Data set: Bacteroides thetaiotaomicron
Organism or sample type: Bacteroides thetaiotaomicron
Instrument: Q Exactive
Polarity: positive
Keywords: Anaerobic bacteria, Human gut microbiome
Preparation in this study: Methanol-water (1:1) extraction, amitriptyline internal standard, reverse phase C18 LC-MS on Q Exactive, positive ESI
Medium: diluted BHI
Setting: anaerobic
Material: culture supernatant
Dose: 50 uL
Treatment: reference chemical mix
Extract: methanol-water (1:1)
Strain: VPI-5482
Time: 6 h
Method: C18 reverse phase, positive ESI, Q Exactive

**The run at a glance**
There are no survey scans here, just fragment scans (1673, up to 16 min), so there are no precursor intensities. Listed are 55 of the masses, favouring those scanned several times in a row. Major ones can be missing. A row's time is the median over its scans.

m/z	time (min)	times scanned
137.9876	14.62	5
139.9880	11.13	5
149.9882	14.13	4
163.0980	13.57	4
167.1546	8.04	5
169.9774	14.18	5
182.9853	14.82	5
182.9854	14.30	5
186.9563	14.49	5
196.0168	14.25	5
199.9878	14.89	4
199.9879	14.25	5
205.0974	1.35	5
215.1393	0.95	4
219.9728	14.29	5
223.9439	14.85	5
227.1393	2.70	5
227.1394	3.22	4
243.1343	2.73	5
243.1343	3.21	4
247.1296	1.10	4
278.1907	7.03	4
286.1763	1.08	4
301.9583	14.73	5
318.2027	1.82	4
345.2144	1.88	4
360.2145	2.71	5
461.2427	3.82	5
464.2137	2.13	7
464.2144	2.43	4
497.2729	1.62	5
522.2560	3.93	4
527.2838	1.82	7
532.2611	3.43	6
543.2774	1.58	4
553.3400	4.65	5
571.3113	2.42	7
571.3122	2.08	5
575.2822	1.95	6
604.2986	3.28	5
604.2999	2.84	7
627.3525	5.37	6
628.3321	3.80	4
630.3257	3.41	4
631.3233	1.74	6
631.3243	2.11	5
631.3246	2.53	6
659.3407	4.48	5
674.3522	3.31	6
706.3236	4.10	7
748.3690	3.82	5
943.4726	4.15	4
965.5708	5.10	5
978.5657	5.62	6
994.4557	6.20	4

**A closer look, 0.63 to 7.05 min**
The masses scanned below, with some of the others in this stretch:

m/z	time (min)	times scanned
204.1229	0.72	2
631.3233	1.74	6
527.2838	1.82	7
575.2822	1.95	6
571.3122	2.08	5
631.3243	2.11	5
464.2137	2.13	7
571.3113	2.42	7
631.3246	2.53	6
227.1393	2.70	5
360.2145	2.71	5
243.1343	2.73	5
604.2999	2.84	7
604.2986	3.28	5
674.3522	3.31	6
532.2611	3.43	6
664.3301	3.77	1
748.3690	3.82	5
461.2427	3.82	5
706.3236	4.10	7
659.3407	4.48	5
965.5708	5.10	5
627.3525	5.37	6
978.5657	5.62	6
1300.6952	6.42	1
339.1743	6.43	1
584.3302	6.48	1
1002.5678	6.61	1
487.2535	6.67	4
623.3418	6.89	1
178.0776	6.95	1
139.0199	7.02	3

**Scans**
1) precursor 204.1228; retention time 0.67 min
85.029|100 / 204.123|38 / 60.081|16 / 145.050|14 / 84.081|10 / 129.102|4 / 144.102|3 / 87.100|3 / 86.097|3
[M+H]+ of Acetylcarnitine (C9H17NO4); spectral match. C(=O)([O-])CC(C[N+](C)(C)C)OC(C)=O. Compound class: Lipids and lipid-like molecules / Fatty Acyls.
Peaks: 60.081 C3H10N+ protonated trimethylamine; 84.081 C5H10N+ loss of C4H8O4; 85.029 C4H5O2+ acylcarnitine marker; 144.102 C7H14NO2+ loss of C2H4O2; 145.050 C6H9O4+ loss of C3H9N; 204.123 C9H18NO4+ (precursor)

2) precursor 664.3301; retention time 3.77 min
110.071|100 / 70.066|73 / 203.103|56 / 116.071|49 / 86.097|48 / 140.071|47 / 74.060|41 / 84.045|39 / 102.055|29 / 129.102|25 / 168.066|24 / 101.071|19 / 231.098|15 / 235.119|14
Likely formula C28H47N7O10 ([M+Na]+, ion C28H47N7NaO10+). This ion alone may not settle the call. Confidence 0.91.
Peaks: 70.066 C4H8N+; 74.060 C3H8NO+; 84.045 C4H6NO+; 86.097 C5H12N+; 101.071 C4H9N2O+; 102.055 C4H8NO2+; 110.071 C5H8N3+; 116.071 C5H10NO2+; 129.102 C6H13N2O+; 140.071 C7H10NO2+; 168.066 C8H10NO3+; 235.119 C11H15N4O2+

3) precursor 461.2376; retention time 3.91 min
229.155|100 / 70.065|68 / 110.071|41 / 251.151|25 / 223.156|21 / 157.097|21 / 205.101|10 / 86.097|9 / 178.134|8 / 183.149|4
The ion is C21H34N4NaO6+. This ion alone may not settle the call. Confidence 0.90.
Peaks: 70.065 C4H8N+; 86.097 C5H12N+; 110.071 C5H8N3+; 157.097 C7H13N2O2+; 178.134 C10H16N3+; 205.101 C16H13+; 223.156 C11H19N4O+; 229.155 C11H21N2O3+; 251.151 C12H19N4O2+

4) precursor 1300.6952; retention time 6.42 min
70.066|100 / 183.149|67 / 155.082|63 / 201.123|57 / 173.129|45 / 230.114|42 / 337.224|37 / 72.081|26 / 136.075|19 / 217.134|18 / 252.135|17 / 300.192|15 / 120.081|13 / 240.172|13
Best ion formula, uncertain: C64H94N13O16+. Confidence 0.59.
Peaks: 70.066 C4H8N+; 72.081 C4H10N+; 120.081 C8H10N+; 136.075 C8H10NO+; 155.082 C7H11N2O2+; 173.129 C8H17N2O2+; 183.149 C10H19N2O+; 201.123 C9H17N2O3+; 217.134 C13H17N2O+; 230.114 C9H16N3O4+; 240.172 C12H22N3O2+; 252.135 C12H18N3O3+; 337.224 C17H29N4O3+

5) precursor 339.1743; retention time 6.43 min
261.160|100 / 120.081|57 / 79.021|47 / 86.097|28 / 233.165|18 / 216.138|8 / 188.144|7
Ranked ion formulas (unconfirmed): C17H27N2O3S+ 0.87. Top candidate: [M+H]+ of C17H26N2O3S. Under C17H27N2O3S+: peaks explained: 261.160 C15H21N2O2+, 233.165 C14H21N2O+, 216.138 C14H18NO+, 188.144 C13H18N+, 120.081 C8H10N+, 86.097 C5H12N+, 79.021 C2H7OS+. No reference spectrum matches.

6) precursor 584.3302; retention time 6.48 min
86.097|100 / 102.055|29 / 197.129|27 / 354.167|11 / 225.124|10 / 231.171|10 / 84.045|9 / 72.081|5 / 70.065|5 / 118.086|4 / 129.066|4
Likely formula C27H45N5O9 ([M+H]+, ion C27H46N5O9+). Confidence 0.85.
Structure candidates for C27H45N5O9 [M+H]+, most likely first: CCC(C)C(NC(=O)C1CCC(=O)N1)C(=O)NC(CCC(=O)O)C(=O)NC(C(=O)NC(C(=O)O)C(C)C)C(C)CC (in silico), p=0.15; none of these, p=0.85
Peaks: 70.065 C4H8N+; 72.081 C4H10N+; 84.045 C4H6NO+; 86.097 C5H12N+; 102.055 C4H8NO2+; 197.129 C10H17N2O2+; 225.124 C11H17N2O3+; 231.171 C11H23N2O3+

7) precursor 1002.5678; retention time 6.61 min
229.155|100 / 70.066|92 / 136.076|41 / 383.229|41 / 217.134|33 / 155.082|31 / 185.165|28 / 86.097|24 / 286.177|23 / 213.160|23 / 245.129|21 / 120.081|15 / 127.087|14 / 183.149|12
Best ion formula, uncertain: C52H76N9O11+. Confidence 0.78.
Peaks: 70.066 C4H8N+; 86.097 C5H12N+; 120.081 C8H10N+; 127.087 C6H11N2O+; 136.076 C8H10NO+; 155.082 C7H11N2O2+; 183.149 C10H19N2O+; 185.165 C10H21N2O+; 213.160 C11H21N2O2+; 217.134 C13H17N2O+; 229.155 C11H21N2O3+; 245.129 C14H17N2O2+

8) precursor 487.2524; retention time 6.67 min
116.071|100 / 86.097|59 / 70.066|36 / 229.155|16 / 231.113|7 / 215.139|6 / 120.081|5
Best ion formula, uncertain: C20H35N6O8+. The call may need more than this one scan. Confidence 0.68.
Structure candidates for C20H34N6O8 [M+H]+, most likely first: CC(NC(=O)C(N)CC(=O)O)C(=O)NCC(=O)N1CCCC1C(=O)NC(CCCCN)C(=O)O (in silico), p=0.13; none of these, p=0.87
Peaks: 70.066 C4H8N+; 86.097 C5H12N+; 116.071 C5H10NO2+; 120.081 C8H10N+; 215.139 C10H19N2O3+; 229.155 C11H21N2O3+; 231.113 C13H15N2O2+

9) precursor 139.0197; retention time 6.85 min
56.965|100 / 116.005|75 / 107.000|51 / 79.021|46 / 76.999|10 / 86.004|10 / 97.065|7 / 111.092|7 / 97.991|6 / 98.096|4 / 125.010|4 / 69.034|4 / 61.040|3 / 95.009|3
No formula scored well. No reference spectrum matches.

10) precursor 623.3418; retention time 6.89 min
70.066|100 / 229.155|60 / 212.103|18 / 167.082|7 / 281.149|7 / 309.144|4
Best ion formula, uncertain: C29H47N6O9+. Confidence 0.81.
Peaks: 70.066 C4H8N+; 167.082 C8H11N2O2+; 212.103 C9H14N3O3+; 229.155 C11H21N2O3+; 281.149 C14H21N2O4+

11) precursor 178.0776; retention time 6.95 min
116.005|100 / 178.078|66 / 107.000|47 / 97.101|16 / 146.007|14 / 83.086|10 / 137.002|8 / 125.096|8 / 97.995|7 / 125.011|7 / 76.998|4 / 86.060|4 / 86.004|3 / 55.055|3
No formula scored well. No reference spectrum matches.

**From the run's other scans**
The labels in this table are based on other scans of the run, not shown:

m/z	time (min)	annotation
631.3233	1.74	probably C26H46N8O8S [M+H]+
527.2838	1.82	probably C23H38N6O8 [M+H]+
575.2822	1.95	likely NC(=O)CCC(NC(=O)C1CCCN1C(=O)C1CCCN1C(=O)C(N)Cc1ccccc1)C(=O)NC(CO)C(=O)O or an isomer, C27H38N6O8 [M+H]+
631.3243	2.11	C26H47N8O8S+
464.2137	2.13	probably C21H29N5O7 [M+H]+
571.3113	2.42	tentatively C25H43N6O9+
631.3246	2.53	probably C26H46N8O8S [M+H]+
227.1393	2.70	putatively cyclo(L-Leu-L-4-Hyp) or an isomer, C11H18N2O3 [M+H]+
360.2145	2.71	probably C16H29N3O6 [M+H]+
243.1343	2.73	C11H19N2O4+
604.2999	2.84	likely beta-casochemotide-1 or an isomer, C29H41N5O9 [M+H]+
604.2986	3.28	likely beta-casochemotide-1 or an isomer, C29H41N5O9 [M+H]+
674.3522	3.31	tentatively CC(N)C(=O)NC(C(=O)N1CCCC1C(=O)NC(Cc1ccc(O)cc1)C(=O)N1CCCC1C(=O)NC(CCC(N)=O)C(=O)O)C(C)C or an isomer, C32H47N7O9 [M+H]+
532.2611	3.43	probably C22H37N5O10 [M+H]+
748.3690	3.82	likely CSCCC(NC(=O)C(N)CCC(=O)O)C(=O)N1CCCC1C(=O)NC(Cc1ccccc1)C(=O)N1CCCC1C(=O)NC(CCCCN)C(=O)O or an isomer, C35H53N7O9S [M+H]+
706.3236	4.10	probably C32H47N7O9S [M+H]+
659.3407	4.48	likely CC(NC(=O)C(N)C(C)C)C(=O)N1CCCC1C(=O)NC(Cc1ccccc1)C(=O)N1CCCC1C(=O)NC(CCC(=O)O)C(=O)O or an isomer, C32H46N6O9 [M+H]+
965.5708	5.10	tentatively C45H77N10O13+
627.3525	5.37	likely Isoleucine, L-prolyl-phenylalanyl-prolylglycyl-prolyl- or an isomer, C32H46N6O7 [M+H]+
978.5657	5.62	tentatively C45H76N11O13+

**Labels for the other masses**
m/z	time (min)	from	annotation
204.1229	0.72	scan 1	putatively Acetylcarnitine, C9H17NO4 [M+H]+
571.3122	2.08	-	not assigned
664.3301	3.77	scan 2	probably C28H47N7O10 [M+Na]+
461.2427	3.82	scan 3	probably C21H34N4NaO6+
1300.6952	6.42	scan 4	tentatively C64H94N13O16+
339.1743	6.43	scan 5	not assigned
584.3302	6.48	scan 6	probably C27H45N5O9 [M+H]+
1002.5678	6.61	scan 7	tentatively C52H76N9O11+
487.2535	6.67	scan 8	tentatively C20H35N6O8+
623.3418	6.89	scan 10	tentatively C29H47N6O9+
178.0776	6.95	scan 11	not assigned
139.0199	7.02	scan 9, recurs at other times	not assigned (perhaps background, or a peak's tail)